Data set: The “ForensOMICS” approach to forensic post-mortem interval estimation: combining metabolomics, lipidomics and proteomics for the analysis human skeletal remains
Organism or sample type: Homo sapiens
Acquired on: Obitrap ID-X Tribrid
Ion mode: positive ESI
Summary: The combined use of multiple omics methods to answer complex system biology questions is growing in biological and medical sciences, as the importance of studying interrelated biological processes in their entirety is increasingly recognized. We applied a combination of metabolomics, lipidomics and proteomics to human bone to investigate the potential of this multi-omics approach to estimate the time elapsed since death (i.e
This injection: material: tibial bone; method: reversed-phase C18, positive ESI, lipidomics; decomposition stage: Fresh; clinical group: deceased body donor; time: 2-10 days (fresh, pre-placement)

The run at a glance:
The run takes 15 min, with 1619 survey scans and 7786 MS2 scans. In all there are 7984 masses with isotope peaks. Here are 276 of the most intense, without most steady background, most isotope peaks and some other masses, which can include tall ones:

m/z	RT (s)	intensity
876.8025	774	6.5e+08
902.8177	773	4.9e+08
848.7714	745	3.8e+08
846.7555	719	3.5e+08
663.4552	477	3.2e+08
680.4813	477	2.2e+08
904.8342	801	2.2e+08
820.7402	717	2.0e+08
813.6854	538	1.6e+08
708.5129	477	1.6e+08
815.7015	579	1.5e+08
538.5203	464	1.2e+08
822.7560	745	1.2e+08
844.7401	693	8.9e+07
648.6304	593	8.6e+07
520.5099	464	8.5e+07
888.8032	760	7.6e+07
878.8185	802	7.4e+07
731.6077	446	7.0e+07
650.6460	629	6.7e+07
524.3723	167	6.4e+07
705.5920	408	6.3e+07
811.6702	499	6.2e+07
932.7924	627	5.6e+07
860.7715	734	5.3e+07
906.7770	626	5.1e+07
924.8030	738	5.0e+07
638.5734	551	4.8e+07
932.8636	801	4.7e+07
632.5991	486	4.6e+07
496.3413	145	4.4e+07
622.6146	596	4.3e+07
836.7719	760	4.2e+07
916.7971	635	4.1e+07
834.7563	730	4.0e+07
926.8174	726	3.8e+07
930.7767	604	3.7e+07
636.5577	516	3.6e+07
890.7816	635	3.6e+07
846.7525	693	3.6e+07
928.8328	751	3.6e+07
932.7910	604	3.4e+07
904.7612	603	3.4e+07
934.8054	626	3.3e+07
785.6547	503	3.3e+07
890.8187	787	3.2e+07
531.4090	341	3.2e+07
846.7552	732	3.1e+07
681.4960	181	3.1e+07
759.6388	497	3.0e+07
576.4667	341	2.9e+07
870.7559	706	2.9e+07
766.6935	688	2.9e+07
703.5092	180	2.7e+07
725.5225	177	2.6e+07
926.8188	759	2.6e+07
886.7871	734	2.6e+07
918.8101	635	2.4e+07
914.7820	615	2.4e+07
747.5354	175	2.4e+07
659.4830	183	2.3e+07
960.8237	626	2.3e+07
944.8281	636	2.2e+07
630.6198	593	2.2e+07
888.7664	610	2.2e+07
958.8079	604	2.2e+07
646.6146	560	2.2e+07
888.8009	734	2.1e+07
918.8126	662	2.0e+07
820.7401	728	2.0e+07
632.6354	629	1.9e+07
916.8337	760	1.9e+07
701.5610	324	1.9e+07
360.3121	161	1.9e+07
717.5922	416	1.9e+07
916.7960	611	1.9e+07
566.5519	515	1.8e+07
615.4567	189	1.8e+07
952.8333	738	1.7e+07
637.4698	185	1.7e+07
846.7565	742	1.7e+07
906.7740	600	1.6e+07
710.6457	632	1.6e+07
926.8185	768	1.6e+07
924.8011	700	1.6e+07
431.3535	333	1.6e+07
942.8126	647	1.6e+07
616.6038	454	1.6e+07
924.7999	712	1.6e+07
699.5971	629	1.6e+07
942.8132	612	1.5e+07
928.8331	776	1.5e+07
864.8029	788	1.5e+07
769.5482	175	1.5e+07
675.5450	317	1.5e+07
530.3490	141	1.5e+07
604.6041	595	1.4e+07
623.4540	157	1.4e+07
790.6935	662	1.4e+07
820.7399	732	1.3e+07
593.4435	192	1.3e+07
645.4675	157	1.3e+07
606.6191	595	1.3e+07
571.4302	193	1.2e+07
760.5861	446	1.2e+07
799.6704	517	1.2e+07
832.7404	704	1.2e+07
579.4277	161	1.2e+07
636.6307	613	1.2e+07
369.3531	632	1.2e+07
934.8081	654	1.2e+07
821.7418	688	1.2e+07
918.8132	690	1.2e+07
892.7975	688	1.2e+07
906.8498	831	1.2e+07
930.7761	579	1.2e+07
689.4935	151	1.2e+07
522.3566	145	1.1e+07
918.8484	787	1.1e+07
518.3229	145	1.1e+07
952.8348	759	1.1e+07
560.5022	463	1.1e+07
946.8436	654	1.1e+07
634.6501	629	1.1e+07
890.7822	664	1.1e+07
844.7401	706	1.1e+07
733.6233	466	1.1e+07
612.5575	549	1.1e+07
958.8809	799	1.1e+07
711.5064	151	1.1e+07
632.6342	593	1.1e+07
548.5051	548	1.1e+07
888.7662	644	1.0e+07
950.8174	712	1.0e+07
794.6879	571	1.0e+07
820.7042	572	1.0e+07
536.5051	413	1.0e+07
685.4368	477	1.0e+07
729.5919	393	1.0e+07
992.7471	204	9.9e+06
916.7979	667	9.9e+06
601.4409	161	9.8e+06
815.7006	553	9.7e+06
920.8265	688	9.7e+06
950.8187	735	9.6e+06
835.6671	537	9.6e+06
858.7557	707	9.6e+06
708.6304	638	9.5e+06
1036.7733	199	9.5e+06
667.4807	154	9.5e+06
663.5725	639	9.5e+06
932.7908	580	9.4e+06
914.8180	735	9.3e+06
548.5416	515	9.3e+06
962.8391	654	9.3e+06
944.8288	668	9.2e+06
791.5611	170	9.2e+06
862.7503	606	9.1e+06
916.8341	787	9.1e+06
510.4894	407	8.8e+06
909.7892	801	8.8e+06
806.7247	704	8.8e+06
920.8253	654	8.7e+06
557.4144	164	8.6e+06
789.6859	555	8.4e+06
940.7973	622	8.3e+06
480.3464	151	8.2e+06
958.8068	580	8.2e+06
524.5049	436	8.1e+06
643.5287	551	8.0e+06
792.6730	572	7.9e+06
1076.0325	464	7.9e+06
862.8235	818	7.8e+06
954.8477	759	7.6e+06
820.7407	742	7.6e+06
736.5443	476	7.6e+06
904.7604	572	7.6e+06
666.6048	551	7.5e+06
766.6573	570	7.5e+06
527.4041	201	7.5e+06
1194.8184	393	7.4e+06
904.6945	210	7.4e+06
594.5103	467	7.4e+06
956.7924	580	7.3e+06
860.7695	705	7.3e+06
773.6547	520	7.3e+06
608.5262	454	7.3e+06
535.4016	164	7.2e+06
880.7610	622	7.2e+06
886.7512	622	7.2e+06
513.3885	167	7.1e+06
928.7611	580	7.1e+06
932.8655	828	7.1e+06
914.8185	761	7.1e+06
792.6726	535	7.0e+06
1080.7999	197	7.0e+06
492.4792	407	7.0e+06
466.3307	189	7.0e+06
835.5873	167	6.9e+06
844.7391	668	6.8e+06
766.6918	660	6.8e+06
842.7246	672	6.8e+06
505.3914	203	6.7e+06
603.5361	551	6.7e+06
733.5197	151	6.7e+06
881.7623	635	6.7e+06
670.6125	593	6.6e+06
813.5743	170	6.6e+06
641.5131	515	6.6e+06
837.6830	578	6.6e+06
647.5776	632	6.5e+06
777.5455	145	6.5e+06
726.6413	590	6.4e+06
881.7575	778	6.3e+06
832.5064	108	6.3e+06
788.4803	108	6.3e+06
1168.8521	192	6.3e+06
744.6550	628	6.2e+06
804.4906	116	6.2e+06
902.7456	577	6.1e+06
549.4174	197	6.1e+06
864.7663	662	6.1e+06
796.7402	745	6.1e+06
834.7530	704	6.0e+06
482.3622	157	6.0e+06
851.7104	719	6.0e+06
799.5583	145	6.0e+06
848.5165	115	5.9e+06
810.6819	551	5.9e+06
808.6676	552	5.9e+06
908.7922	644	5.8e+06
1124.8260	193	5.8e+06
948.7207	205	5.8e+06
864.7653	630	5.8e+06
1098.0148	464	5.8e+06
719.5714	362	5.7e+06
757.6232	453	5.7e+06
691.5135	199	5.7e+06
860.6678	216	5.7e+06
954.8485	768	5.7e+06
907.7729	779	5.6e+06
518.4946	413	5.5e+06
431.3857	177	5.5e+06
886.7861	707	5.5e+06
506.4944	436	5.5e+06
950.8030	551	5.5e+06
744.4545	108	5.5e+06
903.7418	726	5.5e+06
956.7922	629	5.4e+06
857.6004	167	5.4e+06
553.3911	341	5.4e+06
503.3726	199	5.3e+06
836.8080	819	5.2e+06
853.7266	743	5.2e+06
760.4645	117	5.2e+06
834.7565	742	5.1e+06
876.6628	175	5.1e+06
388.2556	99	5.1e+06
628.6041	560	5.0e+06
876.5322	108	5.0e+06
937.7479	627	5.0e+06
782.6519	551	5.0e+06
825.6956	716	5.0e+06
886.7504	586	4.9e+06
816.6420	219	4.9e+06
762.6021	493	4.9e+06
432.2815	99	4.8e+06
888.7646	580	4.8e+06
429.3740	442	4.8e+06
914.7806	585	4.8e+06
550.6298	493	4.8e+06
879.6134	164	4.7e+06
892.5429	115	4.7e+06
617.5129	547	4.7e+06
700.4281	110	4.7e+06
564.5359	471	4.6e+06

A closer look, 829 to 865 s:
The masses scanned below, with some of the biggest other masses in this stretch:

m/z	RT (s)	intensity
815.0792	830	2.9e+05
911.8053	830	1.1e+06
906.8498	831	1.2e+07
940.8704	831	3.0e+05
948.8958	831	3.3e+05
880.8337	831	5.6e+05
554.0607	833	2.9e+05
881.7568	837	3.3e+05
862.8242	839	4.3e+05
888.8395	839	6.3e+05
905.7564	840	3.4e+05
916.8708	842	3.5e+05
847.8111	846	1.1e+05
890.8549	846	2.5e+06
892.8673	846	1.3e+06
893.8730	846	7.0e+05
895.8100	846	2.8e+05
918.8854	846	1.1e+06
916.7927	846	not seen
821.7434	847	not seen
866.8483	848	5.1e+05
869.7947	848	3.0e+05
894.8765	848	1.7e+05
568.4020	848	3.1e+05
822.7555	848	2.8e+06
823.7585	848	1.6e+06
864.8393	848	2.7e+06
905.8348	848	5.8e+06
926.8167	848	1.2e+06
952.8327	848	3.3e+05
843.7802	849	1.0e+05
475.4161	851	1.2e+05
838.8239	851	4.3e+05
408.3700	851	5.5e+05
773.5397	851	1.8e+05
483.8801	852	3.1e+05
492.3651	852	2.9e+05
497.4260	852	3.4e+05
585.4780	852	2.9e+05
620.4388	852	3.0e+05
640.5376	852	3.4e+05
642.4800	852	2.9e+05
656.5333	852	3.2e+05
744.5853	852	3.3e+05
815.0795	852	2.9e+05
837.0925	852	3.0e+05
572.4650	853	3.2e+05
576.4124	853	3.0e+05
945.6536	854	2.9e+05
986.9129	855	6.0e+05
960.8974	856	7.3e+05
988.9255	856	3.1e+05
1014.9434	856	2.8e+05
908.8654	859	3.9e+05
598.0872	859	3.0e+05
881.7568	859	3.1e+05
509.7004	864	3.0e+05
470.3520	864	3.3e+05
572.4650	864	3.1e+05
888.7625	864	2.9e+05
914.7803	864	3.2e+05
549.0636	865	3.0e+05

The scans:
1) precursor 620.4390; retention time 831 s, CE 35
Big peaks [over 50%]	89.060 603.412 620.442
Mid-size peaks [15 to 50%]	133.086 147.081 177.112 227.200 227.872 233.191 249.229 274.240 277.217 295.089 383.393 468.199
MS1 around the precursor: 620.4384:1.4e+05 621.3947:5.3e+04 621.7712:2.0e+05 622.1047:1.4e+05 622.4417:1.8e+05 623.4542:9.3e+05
Neutral losses: NH3 to 603.412. Small ions: 89.060 C4H9O2+. Commonly read as 89.060 (polyethylene glycol unit), though other structures fit.

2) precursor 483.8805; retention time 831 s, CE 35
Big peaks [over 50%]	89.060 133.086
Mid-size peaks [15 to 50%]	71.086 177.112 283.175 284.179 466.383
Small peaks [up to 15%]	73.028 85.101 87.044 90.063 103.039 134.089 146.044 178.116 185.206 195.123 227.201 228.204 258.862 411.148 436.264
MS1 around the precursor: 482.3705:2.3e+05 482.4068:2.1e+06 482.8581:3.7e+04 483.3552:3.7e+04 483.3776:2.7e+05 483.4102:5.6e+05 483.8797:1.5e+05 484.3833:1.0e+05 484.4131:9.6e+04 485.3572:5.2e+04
Small ions: 103.039 C4H7O3+, 89.060 C4H9O2+, 87.044 C4H7O2+, 85.101 C6H13+, 73.028 C3H5O2+, 71.086 C5H11+. Commonly read as 89.060 (polyethylene glycol unit), though other structures fit. The spectrum may be mixed.

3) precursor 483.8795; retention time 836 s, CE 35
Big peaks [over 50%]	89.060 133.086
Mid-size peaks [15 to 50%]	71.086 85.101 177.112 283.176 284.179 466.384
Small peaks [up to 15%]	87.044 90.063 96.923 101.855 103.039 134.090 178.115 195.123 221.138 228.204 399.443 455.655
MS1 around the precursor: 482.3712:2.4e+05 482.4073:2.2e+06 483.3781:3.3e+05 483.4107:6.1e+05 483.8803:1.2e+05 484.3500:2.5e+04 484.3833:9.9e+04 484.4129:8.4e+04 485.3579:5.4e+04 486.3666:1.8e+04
Small ions: 103.039 C4H7O3+, 89.060 C4H9O2+, 87.044 C4H7O2+, 85.101 C6H13+, 71.086 C5H11+. Commonly read as 89.060 (polyethylene glycol unit), though other structures fit. The spectrum may be mixed.

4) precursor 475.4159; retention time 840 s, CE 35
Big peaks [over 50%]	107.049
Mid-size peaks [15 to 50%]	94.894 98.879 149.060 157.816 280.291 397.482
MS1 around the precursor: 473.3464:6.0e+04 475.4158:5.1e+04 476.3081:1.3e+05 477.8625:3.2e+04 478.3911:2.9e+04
Best ion formula, uncertain: C31H55O3+. A better scan would help confirm this. Estimated probability 0.77.
Structure candidates for C31H54O3 [M+H]+, most likely first: octadecyl 3-(3-tert-butyl-4-hydroxyphenyl)propanoate, CCCCCCCCCCCCCCCCCCOC(=O)CCc1ccc(O)c(C(C)(C)C)c1, p=0.30; none of these, p=0.70
Fragment ions: 149.060: C9H9O2+; 107.049: C7H7O+

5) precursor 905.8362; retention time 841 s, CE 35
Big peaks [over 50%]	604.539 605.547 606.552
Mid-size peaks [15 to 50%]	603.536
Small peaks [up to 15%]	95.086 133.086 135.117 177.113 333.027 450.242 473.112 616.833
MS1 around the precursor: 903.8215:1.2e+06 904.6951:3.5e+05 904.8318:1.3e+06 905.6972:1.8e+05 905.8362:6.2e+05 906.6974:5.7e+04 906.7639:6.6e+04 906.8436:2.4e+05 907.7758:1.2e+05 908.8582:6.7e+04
Composition C57H110NO6+; not identified further. What was isolated is the M+1 isotope of that ion.

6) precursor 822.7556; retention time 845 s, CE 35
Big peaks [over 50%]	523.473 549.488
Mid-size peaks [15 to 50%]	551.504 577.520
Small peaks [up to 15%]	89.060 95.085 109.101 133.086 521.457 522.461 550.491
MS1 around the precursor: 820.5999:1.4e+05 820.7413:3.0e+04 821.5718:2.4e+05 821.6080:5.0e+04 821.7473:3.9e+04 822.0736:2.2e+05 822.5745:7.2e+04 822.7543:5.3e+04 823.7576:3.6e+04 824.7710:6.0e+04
Ion C51H100NO6+, likely [M+NH4]+ of C51H96O6; structure open. Estimated probability 0.96. Class: Glycerolipids.
Fragment ions: 577.520: C37H69O4+; 551.504: C35H67O4+; 549.488: C35H65O4+; 523.473: C33H63O4+; 521.457: C33H61O4+; 109.101: C8H13+; 95.085: C7H11+

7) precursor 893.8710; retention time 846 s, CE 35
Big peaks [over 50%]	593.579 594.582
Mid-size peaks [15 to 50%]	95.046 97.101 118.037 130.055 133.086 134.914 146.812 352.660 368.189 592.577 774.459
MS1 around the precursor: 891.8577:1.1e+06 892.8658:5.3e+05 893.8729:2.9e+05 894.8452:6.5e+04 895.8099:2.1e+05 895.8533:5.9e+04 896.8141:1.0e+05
Best ion formula, uncertain: C57H114NO5+. What was isolated is the M+1 isotope of that ion.

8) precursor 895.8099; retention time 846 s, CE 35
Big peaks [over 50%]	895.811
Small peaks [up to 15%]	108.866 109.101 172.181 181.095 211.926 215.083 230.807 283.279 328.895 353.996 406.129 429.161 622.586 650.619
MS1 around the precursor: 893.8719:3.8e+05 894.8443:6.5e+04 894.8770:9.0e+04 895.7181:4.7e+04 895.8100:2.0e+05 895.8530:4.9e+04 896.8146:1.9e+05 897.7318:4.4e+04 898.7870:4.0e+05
Composition C57H108NaO5+; not identified further. This ion alone may not settle the call.

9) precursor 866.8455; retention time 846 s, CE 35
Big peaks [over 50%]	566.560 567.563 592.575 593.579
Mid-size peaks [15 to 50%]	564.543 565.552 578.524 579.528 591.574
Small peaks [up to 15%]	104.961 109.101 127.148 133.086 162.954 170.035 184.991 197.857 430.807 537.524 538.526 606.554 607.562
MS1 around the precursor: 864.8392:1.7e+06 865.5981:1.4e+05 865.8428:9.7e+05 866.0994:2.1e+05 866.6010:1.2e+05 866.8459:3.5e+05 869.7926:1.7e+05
Best ion formula, uncertain: C55H110NO5+. What was isolated is the M+2 isotope of that ion.

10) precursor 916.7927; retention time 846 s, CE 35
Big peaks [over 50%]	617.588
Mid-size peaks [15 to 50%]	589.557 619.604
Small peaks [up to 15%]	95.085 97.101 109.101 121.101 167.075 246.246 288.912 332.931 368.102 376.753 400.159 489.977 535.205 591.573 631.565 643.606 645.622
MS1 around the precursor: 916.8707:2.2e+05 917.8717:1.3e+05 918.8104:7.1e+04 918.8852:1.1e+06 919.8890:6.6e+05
Small ions: 121.101 C9H13+, 109.101 C8H13+, 97.101 C7H13+, 95.085 C7H11+.

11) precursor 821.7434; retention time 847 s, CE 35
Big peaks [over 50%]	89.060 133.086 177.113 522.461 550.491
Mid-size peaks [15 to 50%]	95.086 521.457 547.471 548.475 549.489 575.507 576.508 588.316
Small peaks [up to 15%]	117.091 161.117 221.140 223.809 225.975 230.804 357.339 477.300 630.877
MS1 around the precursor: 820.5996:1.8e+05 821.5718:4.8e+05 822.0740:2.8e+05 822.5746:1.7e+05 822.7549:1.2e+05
Best ion formula, uncertain: C51H98NO6+.

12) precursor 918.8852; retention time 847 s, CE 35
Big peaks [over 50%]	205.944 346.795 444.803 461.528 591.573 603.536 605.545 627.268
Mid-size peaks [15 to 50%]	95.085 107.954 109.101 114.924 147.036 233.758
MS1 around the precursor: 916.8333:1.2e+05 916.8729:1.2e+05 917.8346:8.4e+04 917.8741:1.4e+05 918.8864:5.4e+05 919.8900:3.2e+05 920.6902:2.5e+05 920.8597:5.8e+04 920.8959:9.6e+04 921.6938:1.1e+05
Best ion formula, uncertain: C59H116NO5+.

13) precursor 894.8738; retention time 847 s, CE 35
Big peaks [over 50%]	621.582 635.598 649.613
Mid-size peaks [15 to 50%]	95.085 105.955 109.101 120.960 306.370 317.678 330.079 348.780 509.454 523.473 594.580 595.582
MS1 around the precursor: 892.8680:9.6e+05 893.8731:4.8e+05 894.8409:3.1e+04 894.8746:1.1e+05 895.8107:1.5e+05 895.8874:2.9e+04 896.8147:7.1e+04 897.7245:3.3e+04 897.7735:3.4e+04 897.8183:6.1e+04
Best ion formula, uncertain: C57H114NO5+. What was isolated is the M+2 isotope of that ion. Estimated probability 0.52.

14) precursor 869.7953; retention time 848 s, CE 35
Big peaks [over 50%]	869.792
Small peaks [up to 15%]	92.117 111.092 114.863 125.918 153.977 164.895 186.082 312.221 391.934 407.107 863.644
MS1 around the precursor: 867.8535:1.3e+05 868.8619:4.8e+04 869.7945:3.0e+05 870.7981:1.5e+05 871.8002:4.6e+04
Best ion formula, uncertain: C55H106NaO5+. This ion alone may not settle the call.

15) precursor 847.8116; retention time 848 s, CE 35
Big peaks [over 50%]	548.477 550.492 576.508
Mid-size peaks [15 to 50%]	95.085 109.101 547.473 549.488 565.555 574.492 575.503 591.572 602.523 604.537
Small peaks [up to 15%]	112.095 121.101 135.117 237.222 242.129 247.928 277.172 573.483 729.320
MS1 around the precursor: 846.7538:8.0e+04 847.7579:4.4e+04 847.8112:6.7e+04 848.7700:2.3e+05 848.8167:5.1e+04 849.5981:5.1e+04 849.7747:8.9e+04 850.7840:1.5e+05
Appears at about the same time as scan 14, and together they fit one molecule, C55H106O5, as [M+Na]+ there and [M+H]+ here. The ion is then C55H107O5+.

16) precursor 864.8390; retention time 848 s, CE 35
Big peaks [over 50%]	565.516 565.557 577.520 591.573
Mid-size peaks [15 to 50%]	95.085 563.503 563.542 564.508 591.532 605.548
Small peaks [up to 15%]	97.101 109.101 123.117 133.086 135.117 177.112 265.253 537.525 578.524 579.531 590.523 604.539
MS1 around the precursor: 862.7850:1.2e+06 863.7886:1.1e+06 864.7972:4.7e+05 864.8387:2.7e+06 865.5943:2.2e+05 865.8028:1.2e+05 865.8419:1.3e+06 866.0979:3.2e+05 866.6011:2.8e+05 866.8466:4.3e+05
Elutes with scan 14, and together they fit one molecule, C55H106O5, as [M+Na]+ there and [M+NH4]+ here. That would make the ion C55H110NO5+.

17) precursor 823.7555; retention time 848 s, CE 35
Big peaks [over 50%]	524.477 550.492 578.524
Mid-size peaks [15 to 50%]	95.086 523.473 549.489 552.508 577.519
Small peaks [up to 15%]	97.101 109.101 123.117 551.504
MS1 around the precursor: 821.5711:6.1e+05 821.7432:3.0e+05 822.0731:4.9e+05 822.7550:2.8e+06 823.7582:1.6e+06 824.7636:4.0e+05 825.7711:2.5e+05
Best ion formula, uncertain: C51H100NO6+. What was isolated is the M+1 isotope of that ion.

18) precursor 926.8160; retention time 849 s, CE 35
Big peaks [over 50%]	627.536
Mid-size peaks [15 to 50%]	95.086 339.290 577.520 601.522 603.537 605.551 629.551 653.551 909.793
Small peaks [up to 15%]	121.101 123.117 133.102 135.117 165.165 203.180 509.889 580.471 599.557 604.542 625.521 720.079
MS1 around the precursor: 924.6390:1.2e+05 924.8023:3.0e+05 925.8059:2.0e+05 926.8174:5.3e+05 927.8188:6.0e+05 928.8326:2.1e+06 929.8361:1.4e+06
Best ion formula, uncertain: C59H108NO6+.
Fragment ions: 909.793: C59H105O6+ (NH3 lost); 653.551: C43H73O4+; 629.551: C41H73O4+; 627.536: C41H71O4+; 625.521: C41H69O4+; 605.551: C39H73O4+; 603.537: C39H71O4+; 577.520: C37H69O4+; 339.290: C21H39O3+; 203.180: C15H23+; 165.165: C12H21+; 135.117: C10H15+; 123.117: C9H15+; 121.101: C9H13+; 95.086: C7H11+

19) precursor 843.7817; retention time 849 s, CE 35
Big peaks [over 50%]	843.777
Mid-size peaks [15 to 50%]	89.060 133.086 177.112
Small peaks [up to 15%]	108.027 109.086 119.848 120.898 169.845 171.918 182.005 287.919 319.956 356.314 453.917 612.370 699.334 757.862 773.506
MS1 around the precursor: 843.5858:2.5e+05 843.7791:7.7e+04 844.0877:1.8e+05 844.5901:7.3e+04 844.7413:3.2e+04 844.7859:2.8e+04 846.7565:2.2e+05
Composition C53H104NaO5+; not identified further. This ion alone may not settle the call. The spectrum may be mixed.

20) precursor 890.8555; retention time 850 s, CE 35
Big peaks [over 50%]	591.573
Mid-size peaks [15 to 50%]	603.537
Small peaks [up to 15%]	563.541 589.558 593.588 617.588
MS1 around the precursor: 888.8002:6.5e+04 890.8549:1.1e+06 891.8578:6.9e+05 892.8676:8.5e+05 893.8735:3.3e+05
Ion C57H112NO5+, likely [M+NH4]+ of C57H108O5; structure open. Estimated probability 0.98. Class: Glycerolipids.
Fragment ions: 617.588: C41H77O3+; 593.588: C39H77O3+; 591.573: C39H75O3+; 589.558: C39H73O3+; 563.541: C37H71O3+

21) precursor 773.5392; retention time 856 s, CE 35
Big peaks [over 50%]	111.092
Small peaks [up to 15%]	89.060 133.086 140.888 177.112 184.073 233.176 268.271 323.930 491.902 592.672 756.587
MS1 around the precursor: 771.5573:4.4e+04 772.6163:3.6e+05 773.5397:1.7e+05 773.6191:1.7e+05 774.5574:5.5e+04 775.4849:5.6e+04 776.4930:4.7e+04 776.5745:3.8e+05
Small ions: 111.092 C6H11N2+, 89.060 C4H9O2+.

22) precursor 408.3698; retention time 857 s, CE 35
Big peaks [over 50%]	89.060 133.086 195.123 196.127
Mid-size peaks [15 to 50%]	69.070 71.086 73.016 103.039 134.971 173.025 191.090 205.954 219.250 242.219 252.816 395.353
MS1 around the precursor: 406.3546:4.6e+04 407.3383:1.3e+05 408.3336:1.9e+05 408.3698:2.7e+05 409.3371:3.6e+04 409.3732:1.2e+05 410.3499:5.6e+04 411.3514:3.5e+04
Best ion formula, uncertain: C22H50NO5+. The call may need more than this one scan. Estimated probability 0.55.
Fragment ions: 195.123: C8H19O5+; 103.039: C4H7O3+; 71.086: C5H11+; 69.070: C5H9+

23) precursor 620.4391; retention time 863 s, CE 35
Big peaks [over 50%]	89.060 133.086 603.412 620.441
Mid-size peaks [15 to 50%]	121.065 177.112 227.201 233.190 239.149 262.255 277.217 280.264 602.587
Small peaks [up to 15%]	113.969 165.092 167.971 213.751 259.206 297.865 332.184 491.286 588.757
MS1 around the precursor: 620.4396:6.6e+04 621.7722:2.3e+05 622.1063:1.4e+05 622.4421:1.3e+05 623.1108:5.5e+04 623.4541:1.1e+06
Neutral losses: NH3 to 603.412. Small ions: 165.092 C10H13O2+, 121.065 C8H9O+, 89.060 C4H9O2+. Commonly read as 89.060 (polyethylene glycol unit), though other structures fit.

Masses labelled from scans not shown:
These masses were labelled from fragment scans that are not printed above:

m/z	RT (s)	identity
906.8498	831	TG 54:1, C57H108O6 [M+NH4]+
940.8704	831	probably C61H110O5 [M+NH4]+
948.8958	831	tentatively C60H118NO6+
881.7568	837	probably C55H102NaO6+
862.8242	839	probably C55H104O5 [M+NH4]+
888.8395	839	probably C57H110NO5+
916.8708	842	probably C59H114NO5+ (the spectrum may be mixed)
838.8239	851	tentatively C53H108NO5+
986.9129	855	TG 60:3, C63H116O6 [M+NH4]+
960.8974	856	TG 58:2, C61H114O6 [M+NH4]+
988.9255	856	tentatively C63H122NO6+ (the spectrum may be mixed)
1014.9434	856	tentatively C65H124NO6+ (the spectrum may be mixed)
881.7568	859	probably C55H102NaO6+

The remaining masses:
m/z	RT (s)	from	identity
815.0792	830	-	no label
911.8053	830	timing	probably [M+Na]+ of the molecule that gives 906.8498 (TG 54:1)
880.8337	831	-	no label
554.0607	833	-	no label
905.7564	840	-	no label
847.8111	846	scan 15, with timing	probably [M+H]+ of the molecule that gives 869.7947 (tentatively C55H106O5)
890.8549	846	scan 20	probably C57H108O5 [M+NH4]+
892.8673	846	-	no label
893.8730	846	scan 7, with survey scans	probably an isotope peak of 892.8673
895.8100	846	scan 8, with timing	probably [M+Na]+ of the molecule that gives 890.8549 (C57H108O5)
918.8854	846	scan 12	tentatively C59H116NO5+
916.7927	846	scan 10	no label
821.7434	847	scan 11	perhaps an isotope peak of C51H98NO6+ (not in the survey scan, so doubtful)
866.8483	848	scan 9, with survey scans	probably an isotope peak of 864.8393
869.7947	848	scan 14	tentatively C55H106NaO5+, which with 847.8111 and 864.8393 fits [M+Na]+ of C55H106O5
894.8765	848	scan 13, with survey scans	probably an isotope peak of 892.8673
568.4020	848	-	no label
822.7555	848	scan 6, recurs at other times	probably C51H96O6 [M+NH4]+ (perhaps background, or a peak's tail)
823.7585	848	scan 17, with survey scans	probably an isotope peak of 822.7555
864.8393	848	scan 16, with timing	probably [M+NH4]+ of the molecule that gives 869.7947 (tentatively C55H106O5)
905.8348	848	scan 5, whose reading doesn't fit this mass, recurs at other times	no label (perhaps background, or a peak's tail)
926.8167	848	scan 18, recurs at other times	tentatively C59H108NO6+ (perhaps background, or a peak's tail)
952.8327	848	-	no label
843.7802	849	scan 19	probably C53H104NaO5+ (the spectrum may be mixed)
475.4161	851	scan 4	tentatively C31H55O3+
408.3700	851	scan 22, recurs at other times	tentatively C22H50NO5+ (perhaps background, or a peak's tail)
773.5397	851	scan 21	no label
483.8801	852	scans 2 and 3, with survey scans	probably an isotope peak of 483.3776
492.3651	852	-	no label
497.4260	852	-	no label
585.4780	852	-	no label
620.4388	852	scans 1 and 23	no label
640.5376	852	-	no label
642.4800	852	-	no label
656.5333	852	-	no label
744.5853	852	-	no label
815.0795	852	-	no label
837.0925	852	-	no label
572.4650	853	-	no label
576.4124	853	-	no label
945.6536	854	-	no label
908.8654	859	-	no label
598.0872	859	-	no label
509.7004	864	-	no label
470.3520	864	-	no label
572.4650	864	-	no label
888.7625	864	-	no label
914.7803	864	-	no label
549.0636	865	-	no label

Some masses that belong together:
- At 831 s, 2 masses probably come from one molecule, TG 54:1 (C57H108O6): 906.8498 [M+NH4]+ and 911.8053 [M+Na]+.
- At 846 s, 2 masses probably come from one molecule, C57H108O5: 890.8549 [M+NH4]+ and 895.8100 [M+Na]+.
- At 848 s, 3 masses probably come from one molecule, C55H106O5: 869.7947 [M+Na]+, 847.8111 [M+H]+ and 864.8393 [M+NH4]+.